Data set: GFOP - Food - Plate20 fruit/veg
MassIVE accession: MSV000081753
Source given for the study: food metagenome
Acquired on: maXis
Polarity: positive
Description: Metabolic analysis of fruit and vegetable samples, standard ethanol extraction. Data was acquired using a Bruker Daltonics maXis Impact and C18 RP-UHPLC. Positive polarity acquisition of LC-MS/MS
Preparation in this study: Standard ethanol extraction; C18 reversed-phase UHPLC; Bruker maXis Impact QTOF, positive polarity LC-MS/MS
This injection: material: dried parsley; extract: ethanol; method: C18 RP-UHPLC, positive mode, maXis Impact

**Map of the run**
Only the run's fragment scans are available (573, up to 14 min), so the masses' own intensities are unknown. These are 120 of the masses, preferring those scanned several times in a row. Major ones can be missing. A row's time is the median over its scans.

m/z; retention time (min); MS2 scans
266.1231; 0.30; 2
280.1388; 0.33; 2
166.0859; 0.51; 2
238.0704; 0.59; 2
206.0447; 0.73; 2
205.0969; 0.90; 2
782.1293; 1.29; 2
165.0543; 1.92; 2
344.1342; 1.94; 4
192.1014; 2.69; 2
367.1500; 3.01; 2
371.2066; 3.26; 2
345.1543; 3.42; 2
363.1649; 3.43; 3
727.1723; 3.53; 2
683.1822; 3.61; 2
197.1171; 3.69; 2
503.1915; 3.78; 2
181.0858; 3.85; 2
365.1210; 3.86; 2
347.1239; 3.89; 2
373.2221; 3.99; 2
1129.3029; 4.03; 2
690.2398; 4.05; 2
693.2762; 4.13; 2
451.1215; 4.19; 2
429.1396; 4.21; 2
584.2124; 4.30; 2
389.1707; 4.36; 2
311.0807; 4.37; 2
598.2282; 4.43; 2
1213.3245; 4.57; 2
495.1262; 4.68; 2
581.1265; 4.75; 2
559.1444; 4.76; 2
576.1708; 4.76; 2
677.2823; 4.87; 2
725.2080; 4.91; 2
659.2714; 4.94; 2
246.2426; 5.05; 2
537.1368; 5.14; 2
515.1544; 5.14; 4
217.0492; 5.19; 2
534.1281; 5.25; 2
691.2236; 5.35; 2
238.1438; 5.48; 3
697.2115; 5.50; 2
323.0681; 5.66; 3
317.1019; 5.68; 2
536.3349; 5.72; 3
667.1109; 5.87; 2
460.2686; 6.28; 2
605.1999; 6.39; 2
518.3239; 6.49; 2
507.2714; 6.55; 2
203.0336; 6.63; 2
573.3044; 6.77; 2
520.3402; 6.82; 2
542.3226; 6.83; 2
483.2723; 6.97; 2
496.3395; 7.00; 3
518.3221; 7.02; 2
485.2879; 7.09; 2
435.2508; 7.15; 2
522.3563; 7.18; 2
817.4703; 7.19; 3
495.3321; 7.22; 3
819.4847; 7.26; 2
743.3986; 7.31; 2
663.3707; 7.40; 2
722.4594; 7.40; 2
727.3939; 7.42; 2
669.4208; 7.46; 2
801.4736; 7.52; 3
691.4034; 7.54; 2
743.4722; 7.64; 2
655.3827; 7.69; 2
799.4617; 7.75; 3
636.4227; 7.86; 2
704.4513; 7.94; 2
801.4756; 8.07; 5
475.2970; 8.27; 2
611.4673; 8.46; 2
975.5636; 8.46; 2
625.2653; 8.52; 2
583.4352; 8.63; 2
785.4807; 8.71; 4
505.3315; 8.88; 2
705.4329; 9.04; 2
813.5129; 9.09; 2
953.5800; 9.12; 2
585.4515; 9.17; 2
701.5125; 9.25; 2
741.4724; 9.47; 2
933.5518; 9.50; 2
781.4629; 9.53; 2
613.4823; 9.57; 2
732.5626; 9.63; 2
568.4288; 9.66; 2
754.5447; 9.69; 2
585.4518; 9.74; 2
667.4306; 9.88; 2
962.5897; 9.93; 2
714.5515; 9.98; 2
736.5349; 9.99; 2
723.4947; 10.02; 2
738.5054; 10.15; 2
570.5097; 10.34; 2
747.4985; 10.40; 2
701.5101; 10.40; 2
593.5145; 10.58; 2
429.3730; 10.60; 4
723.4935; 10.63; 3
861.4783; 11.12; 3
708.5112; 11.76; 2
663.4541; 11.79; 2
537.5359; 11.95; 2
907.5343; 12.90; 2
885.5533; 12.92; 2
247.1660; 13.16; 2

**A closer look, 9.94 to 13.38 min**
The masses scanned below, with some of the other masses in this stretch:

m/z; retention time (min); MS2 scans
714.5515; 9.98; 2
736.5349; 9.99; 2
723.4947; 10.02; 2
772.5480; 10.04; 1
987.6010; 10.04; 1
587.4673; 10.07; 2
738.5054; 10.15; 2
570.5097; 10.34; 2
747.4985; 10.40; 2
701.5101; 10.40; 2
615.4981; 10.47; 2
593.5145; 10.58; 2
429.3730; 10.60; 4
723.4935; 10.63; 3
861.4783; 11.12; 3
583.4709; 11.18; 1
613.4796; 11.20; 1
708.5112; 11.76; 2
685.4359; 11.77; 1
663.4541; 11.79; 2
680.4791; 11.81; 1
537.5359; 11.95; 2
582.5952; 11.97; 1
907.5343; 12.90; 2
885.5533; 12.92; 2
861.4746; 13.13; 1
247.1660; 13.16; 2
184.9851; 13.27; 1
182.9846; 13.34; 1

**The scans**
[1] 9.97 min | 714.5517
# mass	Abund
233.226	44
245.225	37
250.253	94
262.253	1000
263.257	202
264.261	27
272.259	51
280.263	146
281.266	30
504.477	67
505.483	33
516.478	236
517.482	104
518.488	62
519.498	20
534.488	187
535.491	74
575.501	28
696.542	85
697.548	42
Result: A weak lead: HexCer 34:2;O3, C40H75NO9, [M+H]+.
Peak assignments:
233.226: C17H29+
250.253: C17H32N+
262.253: C18H32N+
272.259: C16H34NO2+
280.263: C18H34NO+
504.477: C33H62NO2+
516.478: C34H62NO2+ loss of C6H14O7
534.488: C34H64NO3+ loss of C6H12O6
696.542: C40H74NO8+ loss of H2O

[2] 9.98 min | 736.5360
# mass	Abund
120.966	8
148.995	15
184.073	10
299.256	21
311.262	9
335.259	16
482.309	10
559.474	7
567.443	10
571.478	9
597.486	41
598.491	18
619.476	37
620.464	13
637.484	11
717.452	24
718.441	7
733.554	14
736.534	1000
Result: Comes out with scan 1, and together they fit one molecule, C40H75NO9, as [M+H]+ there and [M+Na]+ here. A weak lead: HexCer 34:2;O3, C40H75NO9, [M+Na]+. This ion alone may not settle the call.
Peak assignments:
299.256: C18H35O3+
311.262: C22H33N+•
335.259: C21H35O3+
567.443: C30H63O9+ loss of C10H12NNa
619.476: C34H67O9+ loss of C6H8NNa
736.534: precursor

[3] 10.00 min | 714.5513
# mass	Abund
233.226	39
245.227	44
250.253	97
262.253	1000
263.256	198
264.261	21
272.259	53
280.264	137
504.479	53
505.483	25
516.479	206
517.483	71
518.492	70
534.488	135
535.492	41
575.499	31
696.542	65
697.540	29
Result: A weak lead: HexCer 34:2;O3, C40H75NO9, [M+H]+.
Peak assignments:
245.227: C18H29+
250.253: C17H32N+
262.253: C18H32N+
272.259: C16H34NO2+
280.264: C18H34NO+
504.479: C33H62NO2+
516.479: C34H62NO2+ loss of C6H14O7
518.492: C34H64NO2+ loss of C6H12O7
534.488: C34H64NO3+ loss of C6H12O6
696.542: C40H74NO8+ loss of H2O

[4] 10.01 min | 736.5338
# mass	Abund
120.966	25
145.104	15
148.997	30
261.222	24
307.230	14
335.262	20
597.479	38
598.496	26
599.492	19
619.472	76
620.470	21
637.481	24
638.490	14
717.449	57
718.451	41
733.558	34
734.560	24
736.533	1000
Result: Comes out with scan 1, and together they fit one molecule, C40H75NO9, as [M+H]+ there and [M+Na]+ here. So this ion is probably C40H75NNaO9+.

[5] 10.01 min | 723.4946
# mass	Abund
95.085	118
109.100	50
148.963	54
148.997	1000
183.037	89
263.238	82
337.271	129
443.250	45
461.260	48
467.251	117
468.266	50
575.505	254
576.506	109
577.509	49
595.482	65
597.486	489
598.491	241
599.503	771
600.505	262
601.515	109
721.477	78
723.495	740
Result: Tentative composition C39H73NaO8P+. This ion alone may not settle the call.
Peak assignments:
95.085: C7H11+
148.963: C3H2O5P+
148.997: C2H7NaO4P+
263.238: C18H31O+
337.271: C19H38NaO3+
467.251: C23H41NaO6P+
575.505: C37H67O4+ loss of C2H6NaO4P
599.503: C37H68NaO4+ loss of C2H5O4P
601.515: C37H70NaO4+ loss of C2H3O4P
723.495: precursor

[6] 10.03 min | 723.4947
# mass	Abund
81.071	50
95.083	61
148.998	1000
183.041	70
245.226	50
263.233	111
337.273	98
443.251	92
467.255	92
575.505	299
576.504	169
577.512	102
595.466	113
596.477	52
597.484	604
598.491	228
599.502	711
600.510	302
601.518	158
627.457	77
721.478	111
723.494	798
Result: Tentative composition C39H73NaO8P+. This ion alone may not settle the call.
Peak assignments:
148.998: C2H7NaO4P+
245.226: C18H29+
263.233: C16H32NaO+
337.273: C21H37O3+
443.251: C21H41NaO6P+
467.255: C23H41NaO6P+
575.505: C37H67O4+ loss of C2H6NaO4P
598.491: C37H67NaO4+•
599.502: C37H68NaO4+ loss of C2H5O4P
601.518: C37H70NaO4+ loss of C2H3O4P
723.494: precursor

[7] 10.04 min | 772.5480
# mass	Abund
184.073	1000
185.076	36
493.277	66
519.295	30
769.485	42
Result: Probably PC 34:3;O, C42H78NO9P, as [M+H]+.
Peak assignments:
184.073: C5H15NO4P+

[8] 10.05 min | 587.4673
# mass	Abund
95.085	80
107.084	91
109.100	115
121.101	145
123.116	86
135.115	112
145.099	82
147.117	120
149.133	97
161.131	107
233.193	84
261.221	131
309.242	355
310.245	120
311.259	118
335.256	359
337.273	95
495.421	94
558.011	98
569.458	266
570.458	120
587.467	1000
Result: The ion is C37H63O5+. Class: Glycerolipids.
Peak assignments:
95.085: C7H11+
109.100: C8H13+
121.101: C9H13+
123.116: C9H15+
147.117: C11H15+
149.133: C11H17+
261.221: C18H29O+
309.242: C19H33O3+
311.259: C19H35O3+
335.256: C21H35O3+
337.273: C21H37O3+
495.421: C34H55O2+ loss of C3H8O3
569.458: C37H61O4+ loss of H2O
587.467: precursor

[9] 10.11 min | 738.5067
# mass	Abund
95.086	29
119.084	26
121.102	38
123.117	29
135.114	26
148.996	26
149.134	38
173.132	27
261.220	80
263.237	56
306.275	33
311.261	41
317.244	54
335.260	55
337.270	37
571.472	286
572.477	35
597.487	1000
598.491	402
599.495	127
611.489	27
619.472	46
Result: Level 3: PE 36:5 | C41H72NO8P | [M+H]+.
Peak assignments:
261.220: C18H29O+
263.237: C18H31O+
571.472: C37H63O4+ loss of C4H10NO4P
597.487: C39H65O4+ loss of C2H8NO4P

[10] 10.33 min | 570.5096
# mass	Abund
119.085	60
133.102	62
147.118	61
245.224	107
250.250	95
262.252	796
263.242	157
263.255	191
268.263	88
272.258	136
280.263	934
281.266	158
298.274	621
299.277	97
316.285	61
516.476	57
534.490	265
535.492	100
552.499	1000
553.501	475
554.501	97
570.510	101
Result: Ion C34H68NO5+, likely [M+H]+ of C34H67NO5; structure open.
Peak assignments:
119.085: C9H11+
133.102: C10H13+
262.252: C18H32N+
268.263: C17H34NO+
272.258: C16H34NO2+
280.263: C18H34NO+
298.274: C18H36NO2+
316.285: C18H38NO3+
516.476: C34H62NO2+ loss of 3 H2O
534.490: C34H64NO3+ loss of 2 H2O
552.499: C34H66NO4+ loss of H2O
570.510: precursor

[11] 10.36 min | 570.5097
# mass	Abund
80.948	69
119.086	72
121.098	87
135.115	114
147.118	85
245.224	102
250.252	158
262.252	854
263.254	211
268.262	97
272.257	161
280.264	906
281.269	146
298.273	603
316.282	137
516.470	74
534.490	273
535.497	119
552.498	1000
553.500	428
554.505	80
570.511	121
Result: Ion C34H68NO5+, likely [M+H]+ of C34H67NO5; structure open.
Peak assignments:
119.086: C9H11+
250.252: C17H32N+
262.252: C18H32N+
268.262: C17H34NO+
272.257: C16H34NO2+
280.264: C18H34NO+
298.273: C18H36NO2+
316.282: C18H38NO3+
534.490: C34H64NO3+ loss of 2 H2O
552.498: C34H66NO4+ loss of H2O
570.511: precursor

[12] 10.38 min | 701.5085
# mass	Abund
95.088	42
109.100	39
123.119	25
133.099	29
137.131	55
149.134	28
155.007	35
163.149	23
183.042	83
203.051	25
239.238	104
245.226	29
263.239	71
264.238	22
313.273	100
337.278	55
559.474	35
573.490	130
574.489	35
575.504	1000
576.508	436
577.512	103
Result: [M+H]+ of C39H73O8P; a weak lead is 1-palmitoyl-2-linoleoyl-glycero-3-phosphoethanol, CCCCCC=CCC=CCCCCCCCC(=O)OC(COC(=O)CCCCCCCCCCCCCCC)COP(=O)(O)OCC or something close to it. Class: Glycerophospholipids.
Peak assignments:
137.131: C10H17+
183.042: C5H12O5P+
313.273: C19H37O3+
573.490: C37H65O4+
575.504: C37H67O4+ loss of C2H7O4P

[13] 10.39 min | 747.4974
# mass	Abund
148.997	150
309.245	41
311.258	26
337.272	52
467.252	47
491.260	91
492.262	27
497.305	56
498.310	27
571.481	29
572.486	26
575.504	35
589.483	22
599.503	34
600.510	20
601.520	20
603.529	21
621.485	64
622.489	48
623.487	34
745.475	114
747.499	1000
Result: No annotation.

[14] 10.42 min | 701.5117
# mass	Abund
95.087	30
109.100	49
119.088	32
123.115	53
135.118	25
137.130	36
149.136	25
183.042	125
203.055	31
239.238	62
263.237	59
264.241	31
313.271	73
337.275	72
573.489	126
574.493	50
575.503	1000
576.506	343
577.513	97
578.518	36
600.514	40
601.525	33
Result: [M+H]+ of C39H73O8P; a weak lead is CCCCCC=CCC=CCCCCCCCC(=O)OCC(COP(=O)(O)OCC)OC(=O)CCCCCCCCCCCCCCC or something close to it. Class: Glycerophospholipids. A better scan would help confirm this.
Peak assignments:
109.100: C8H13+
183.042: C5H12O5P+
263.237: C18H31O+
573.489: C37H65O4+
575.503: C37H67O4+ loss of C2H7O4P

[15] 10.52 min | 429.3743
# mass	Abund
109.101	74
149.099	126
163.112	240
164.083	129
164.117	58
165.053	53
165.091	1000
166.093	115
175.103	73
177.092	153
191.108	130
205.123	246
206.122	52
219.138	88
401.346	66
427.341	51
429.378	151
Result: The ion is C29H49O2+. A better scan would help confirm this.
Peak assignments:
109.101: C8H13+
163.112: C11H15O+
164.083: C10H12O2+•
165.091: C10H13O2+
219.138: C14H19O2+

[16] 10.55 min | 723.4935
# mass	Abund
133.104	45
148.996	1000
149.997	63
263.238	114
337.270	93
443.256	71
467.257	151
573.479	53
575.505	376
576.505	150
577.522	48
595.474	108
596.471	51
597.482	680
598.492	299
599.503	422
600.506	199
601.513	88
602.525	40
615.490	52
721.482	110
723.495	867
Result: Tentative composition C41H72O8P+. A better scan would help confirm this.

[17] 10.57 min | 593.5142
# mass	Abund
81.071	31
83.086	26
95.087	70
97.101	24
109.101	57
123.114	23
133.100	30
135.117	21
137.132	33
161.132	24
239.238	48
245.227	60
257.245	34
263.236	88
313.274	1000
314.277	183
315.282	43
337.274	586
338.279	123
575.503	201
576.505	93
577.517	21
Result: Tentative composition C37H69O5+.
Peak assignments:
109.101: C8H13+
245.227: C18H29+
263.236: C18H31O+
313.274: C19H37O3+
337.274: C21H37O3+
575.503: C37H67O4+ loss of H2O

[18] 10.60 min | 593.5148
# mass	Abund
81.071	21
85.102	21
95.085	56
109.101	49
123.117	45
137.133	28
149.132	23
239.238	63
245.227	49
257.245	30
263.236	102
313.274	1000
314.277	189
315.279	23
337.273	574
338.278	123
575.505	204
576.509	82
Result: Tentative composition C37H69O5+.
Peak assignments:
95.085: C7H11+
109.101: C8H13+
123.117: C9H15+
239.238: C16H31O+
245.227: C18H29+
263.236: C18H31O+
313.274: C19H37O3+
337.273: C21H37O3+
575.505: C37H67O4+ loss of H2O

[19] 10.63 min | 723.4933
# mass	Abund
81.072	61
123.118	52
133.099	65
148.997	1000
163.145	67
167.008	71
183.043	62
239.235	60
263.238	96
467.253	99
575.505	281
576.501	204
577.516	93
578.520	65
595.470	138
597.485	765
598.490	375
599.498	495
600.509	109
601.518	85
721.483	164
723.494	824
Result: [M+Na]+ of C39H73O8P; a weak lead is CCCCCC=CCC=CCCCCCCCC(=O)OCC(COP(=O)(O)OCC)OC(=O)CCCCCCCCCCCCCCC or something close to it. Class: Glycerophospholipids.
Peak assignments:
148.997: C2H7NaO4P+
167.008: C2H9NaO5P+
183.043: C12H7O2+
467.253: C23H41NaO6P+
575.505: C37H67O4+ loss of C2H6NaO4P
599.498: C37H68NaO4+ loss of C2H5O4P
601.518: C37H70NaO4+ loss of C2H3O4P
723.494: precursor

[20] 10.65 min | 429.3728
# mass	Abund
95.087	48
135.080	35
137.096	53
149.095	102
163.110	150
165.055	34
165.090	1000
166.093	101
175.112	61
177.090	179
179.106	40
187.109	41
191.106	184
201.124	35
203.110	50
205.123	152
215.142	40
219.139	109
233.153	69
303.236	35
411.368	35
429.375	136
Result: Tentative composition C29H49O2+.
Peak assignments:
137.096: C9H13O+
149.095: C10H13O+
165.090: C10H13O2+
175.112: C12H15O+
177.090: C11H13O2+
191.106: C12H15O2+
205.123: C13H17O2+
215.142: C15H19O+
233.153: C15H21O2+ loss of C14H28
429.375: precursor

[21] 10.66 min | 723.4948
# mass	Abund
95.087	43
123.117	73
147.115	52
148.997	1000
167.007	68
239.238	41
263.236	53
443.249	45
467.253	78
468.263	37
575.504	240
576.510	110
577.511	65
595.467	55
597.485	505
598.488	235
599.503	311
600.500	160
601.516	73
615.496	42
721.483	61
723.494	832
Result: [M+Na]+ of C39H73O8P; a weak lead is CCCCCC=CCC=CCCCCCCCC(=O)OCC(COP(=O)(O)OCC)OC(=O)CCCCCCCCCCCCCCC or something close to it. Class: Glycerophospholipids.
Peak assignments:
123.117: C9H15+
148.997: C2H7NaO4P+
167.007: C2H9NaO5P+
263.236: C18H31O+
467.253: C23H41NaO6P+
575.504: C37H67O4+ loss of C2H6NaO4P
599.503: C37H68NaO4+ loss of C2H5O4P
601.516: C37H70NaO4+ loss of C2H3O4P
723.494: precursor

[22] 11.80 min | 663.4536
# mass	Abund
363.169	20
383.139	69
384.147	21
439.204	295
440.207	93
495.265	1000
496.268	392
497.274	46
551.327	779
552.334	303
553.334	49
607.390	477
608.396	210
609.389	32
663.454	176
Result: Putatively Tris(2,4-di-tert-butylphenyl)phosphate (C42H63O4P, [M+H]+): CC(C)(C)c1ccc(OP(=O)(Oc2ccc(C(C)(C)C)cc2C(C)(C)C)Oc2ccc(C(C)(C)C)cc2C(C)(C)C)c(C(C)(C)C)c1.
Peak assignments:
383.139: C22H24O4P+
439.204: C26H32O4P+
495.265: C30H40O4P+ loss of C12H24
551.327: C34H48O4P+ loss of C8H16
552.334: C34H49O4P+•
607.390: C38H56O4P+ loss of C4H8
608.396: C38H57O4P+•
663.454: precursor

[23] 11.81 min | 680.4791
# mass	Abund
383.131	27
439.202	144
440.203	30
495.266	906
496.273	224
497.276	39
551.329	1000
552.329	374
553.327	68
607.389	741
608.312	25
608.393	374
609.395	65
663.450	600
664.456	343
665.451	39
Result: Appears at about the same time as scan 22, and the two masses fit one molecule, C42H63O4P, as [M+H]+ there and [M+NH4]+ here. Likely Tris(2,4-di-tert-butylphenyl)phosphate, CC(C)(C)c1ccc(OP(=O)(Oc2ccc(C(C)(C)C)cc2C(C)(C)C)Oc2ccc(C(C)(C)C)cc2C(C)(C)C)c(C(C)(C)C)c1 (C42H63O4P, [M+NH4]+).
Chance of each structure for C42H63O4P [M+NH4]+:
Tris(2,4-di-tert-butylphenyl)phosphate, CC(C)(C)c1ccc(OP(=O)(Oc2ccc(C(C)(C)C)cc2C(C)(C)C)Oc2ccc(C(C)(C)C)cc2C(C)(C)C)c(C(C)(C)C)c1 0.80
not listed 0.20
Peak assignments:
439.202: C26H32O4P+
495.266: C30H40O4P+ loss of C12H27N
496.273: C30H41O4P+•
551.329: C34H48O4P+ loss of C8H19N
607.389: C38H56O4P+ loss of C4H11N
663.450: C42H64O4P+ loss of NH3
664.456: C42H65O4P+•

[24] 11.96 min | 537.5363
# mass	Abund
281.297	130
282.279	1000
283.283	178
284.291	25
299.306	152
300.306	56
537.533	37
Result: [M+H]+ of C34H68N2O2; a weak lead is N-[2-(hexadecanoylamino)ethyl]hexadecanamide, CCCCCCCCCCCCCCCC(=O)NCCNC(=O)CCCCCCCCCCCCCCC or something close to it. Class: Fatty Acyls.
Peak assignments:
282.279: C18H36NO+
299.306: C18H39N2O+
537.533: precursor

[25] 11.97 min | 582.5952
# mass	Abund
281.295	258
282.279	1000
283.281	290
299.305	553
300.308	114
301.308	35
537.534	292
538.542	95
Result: Likely N-[2-(hexadecanoylamino)ethyl]octadecanamide, CCCCCCCCCCCCCCCCCC(=O)NCCNC(=O)CCCCCCCCCCCCCCC or a close isomer (C36H72N2O2, [M+NH4]+).
Peak assignments:
281.295: C18H37N2+
282.279: C18H36NO+
299.305: C18H39N2O+
537.534: C34H69N2O2+ loss of C2H7N

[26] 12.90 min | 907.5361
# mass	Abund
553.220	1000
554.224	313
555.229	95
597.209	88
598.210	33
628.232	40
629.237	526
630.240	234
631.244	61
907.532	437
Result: Tentative composition C55H72N4NaO6+.
Chance of each structure for C55H72N4O6 [M+Na]+:
Pheophytin-b, C=Cc1c(C)c2cc3nc(c4c5[nH]c(cc6nc(cc1[nH]2)C(C=O)=C6CC)c(C)c5C(=O)C4C(=O)OC)C(CCC(=O)OCC=C(C)CCCC(C)CCCC(C)CCCC(C)C)C3C 0.12
not listed 0.88
Peak assignments:
597.209: C34H30N4NaO5+
907.532: precursor

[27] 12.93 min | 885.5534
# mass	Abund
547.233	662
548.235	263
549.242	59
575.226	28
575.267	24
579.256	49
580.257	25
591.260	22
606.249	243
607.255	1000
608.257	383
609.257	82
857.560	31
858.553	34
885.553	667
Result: Ion C55H73N4O6+, likely [M+H]+ of C55H72N4O6; structure open. Class: Tetrapyrroles and derivatives. A better scan would help confirm this.
Peak assignments:
547.233: C33H31N4O4+
579.256: C34H35N4O5+
606.249: C35H34N4O6+•
607.255: C35H35N4O6+
885.553: precursor

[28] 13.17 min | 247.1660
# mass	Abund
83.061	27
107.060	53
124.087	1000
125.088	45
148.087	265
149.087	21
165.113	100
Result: Tentative composition C12H19N6+.
Peak assignments:
107.060: C6H7N2+ loss of C6H12N4
124.087: C6H10N3+ loss of C6H9N3
148.087: C8H10N3+ loss of C4H9N3
165.113: C8H13N4+ loss of C4H6N2

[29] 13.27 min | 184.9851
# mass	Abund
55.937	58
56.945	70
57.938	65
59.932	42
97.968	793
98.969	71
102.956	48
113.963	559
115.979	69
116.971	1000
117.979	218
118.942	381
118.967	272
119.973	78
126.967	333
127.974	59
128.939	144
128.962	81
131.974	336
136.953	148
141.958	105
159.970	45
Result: Reads as inorganic or metal-containing ion. A better scan would help confirm this.

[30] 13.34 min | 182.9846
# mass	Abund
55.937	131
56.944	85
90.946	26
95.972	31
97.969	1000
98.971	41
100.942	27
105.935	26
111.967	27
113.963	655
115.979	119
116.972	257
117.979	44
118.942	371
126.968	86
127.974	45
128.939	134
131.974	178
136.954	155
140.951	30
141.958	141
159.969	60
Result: Reads as inorganic or metal-containing ion.

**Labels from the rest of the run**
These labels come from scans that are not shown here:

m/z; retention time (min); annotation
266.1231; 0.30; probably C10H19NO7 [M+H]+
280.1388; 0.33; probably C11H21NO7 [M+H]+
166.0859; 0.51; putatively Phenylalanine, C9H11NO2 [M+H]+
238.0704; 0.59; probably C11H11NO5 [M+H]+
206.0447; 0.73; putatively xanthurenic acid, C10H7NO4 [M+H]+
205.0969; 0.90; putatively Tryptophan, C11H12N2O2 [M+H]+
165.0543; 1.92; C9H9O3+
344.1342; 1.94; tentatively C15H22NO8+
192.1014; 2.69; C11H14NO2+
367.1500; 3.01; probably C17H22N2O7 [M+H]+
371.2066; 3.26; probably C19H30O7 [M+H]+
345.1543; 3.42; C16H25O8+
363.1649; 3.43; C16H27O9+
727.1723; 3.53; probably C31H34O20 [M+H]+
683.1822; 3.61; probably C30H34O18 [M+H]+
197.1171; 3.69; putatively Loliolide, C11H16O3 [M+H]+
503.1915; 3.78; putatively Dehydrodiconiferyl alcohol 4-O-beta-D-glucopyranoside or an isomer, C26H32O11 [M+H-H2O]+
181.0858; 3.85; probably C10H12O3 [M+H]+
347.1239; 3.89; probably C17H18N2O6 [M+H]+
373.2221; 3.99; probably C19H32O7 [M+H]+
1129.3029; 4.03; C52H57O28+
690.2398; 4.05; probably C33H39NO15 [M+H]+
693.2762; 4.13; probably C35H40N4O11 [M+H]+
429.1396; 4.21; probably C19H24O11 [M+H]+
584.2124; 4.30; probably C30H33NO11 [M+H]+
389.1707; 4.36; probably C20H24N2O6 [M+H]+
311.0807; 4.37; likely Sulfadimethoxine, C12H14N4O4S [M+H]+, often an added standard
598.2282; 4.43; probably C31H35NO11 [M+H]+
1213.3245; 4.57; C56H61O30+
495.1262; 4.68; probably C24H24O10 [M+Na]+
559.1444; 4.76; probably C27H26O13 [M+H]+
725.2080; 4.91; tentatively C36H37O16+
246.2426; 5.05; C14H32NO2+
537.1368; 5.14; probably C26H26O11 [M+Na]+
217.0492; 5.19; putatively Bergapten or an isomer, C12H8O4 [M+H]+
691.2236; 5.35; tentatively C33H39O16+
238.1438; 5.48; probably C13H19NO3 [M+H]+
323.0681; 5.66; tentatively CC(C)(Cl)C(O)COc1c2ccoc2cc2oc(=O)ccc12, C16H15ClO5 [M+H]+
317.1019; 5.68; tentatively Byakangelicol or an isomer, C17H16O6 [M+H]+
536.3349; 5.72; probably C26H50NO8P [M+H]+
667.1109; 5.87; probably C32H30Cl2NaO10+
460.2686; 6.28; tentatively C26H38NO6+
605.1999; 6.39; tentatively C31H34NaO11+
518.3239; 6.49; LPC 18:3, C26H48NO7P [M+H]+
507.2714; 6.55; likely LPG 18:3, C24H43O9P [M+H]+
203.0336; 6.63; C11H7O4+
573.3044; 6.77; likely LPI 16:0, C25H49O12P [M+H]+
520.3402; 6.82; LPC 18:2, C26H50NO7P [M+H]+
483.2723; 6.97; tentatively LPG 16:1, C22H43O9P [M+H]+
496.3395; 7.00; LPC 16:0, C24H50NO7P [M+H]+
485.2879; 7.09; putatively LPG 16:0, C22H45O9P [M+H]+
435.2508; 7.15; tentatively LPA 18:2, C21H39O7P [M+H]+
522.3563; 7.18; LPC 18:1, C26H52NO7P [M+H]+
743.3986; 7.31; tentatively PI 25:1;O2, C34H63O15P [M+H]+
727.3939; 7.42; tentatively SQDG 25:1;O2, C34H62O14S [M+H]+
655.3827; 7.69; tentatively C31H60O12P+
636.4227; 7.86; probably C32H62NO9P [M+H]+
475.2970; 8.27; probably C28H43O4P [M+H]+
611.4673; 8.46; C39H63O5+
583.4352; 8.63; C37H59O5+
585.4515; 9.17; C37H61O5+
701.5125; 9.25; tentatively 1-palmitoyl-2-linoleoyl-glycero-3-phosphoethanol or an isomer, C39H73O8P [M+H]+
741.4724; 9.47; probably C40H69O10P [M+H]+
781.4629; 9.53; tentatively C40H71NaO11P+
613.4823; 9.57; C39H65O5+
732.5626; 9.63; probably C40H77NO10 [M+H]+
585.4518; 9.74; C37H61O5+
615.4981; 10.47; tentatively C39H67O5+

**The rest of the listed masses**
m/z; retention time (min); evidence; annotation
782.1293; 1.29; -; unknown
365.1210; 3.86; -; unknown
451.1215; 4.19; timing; probably [M+Na]+ of the molecule that gives 429.1396 (C19H24O11)
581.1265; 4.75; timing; probably [M+Na]+ of the molecule that gives 559.1444 (C27H26O13)
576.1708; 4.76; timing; probably [M+NH4]+ of the molecule that gives 559.1444 (C27H26O13)
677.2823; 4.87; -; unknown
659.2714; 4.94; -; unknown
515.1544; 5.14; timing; probably [M+H]+ of the molecule that gives 537.1368 (C26H26O11)
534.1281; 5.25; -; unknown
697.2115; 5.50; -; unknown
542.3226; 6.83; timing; probably [M+Na]+ of the molecule that gives 520.3402 (LPC 18:2)
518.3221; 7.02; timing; probably [M+Na]+ of the molecule that gives 496.3395 (LPC 16:0)
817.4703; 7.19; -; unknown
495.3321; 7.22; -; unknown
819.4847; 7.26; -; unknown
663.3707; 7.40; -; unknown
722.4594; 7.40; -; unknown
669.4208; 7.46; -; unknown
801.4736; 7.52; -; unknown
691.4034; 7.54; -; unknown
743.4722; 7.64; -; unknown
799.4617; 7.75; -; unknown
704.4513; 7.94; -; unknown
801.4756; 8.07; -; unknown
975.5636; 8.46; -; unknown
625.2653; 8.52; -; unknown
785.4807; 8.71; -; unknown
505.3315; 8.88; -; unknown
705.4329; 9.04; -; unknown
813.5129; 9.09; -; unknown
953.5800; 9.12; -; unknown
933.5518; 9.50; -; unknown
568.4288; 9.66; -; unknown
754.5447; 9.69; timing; probably [M+Na]+ of the molecule that gives 732.5626 (C40H77NO10)
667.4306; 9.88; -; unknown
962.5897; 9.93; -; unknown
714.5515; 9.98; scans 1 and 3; tentatively HexCer 34:2;O3, C40H75NO9 [M+H]+
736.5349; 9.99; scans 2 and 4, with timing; probably [M+Na]+ of the molecule that gives 714.5515 (tentatively HexCer 34:2;O3)
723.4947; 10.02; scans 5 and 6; tentatively C39H73NaO8P+
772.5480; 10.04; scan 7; likely PC 34:3;O, C42H78NO9P [M+H]+
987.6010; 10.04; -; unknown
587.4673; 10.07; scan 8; C37H63O5+
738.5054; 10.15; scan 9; PE 36:5, C41H72NO8P [M+H]+
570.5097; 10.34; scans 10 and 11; probably C34H67NO5 [M+H]+
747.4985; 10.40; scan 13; unknown
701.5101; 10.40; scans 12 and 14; tentatively 1-palmitoyl-2-linoleoyl-glycero-3-phosphoethanol or an isomer, C39H73O8P [M+H]+
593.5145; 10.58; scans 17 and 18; tentatively C37H69O5+
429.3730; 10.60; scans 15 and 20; probably C29H49O2+
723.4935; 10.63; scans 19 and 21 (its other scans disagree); tentatively CCCCCC=CCC=CCCCCCCCC(=O)OCC(COP(=O)(O)OCC)OC(=O)CCCCCCCCCCCCCCC or an isomer, C39H73O8P [M+Na]+
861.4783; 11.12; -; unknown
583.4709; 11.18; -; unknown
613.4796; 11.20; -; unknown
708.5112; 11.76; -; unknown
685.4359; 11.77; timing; probably [M+Na]+ of the molecule that gives 663.4541 (putatively Tris(2,4-di-tert-butylphenyl)phosphate), usually a lab contaminant
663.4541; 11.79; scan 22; putatively Tris(2,4-di-tert-butylphenyl)phosphate, C42H63O4P [M+H]+, usually a lab contaminant
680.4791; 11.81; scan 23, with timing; probably [M+NH4]+ of the molecule that gives 663.4541 (putatively Tris(2,4-di-tert-butylphenyl)phosphate), usually a lab contaminant
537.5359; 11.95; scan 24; tentatively N-[2-(hexadecanoylamino)ethyl]hexadecanamide or an isomer, C34H68N2O2 [M+H]+, usually a lab contaminant
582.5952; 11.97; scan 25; likely N-[2-(hexadecanoylamino)ethyl]octadecanamide or an isomer, C36H72N2O2 [M+NH4]+, usually a lab contaminant
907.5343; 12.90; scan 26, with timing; probably [M+Na]+ of the molecule that gives 885.5533 (C55H72N4O6)
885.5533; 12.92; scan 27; probably C55H72N4O6 [M+H]+
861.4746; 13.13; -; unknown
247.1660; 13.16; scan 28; tentatively C12H19N6+
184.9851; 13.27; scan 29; probably an inorganic or metal-containing ion
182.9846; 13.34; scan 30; probably an inorganic or metal-containing ion

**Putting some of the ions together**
- At 4.21 min, 2 masses probably come from one molecule, C19H24O11: 429.1396 [M+H]+ and 451.1215 [M+Na]+.
- At 4.76 min, 3 masses probably come from one molecule, C27H26O13: 559.1444 [M+H]+, 581.1265 [M+Na]+ and 576.1708 [M+NH4]+.
- At 5.14 min, 2 masses probably come from one molecule, C26H26O11: 537.1368 [M+Na]+ and 515.1544 [M+H]+.
- At 6.82 min, 2 masses probably come from one molecule, LPC 18:2 (C26H50NO7P): 520.3402 [M+H]+ and 542.3226 [M+Na]+.
- At 7.00 min, 2 masses probably come from one molecule, LPC 16:0 (C24H50NO7P): 496.3395 [M+H]+ and 518.3221 [M+Na]+.
- At 9.63 min, 2 masses probably come from one molecule, C40H77NO10: 732.5626 [M+H]+ and 754.5447 [M+Na]+.
- At 9.98 min, 2 masses probably come from one molecule, tentatively HexCer 34:2;O3 (C40H75NO9): 714.5515 [M+H]+ and 736.5349 [M+Na]+.
- At 11.79 min, 3 masses probably come from one molecule, putatively Tris(2,4-di-tert-butylphenyl)phosphate (C42H63O4P), usually a lab contaminant: 663.4541 [M+H]+, 685.4359 [M+Na]+ and 680.4791 [M+NH4]+.
- At 12.92 min, 2 masses probably come from one molecule, C55H72N4O6: 885.5533 [M+H]+ and 907.5343 [M+Na]+.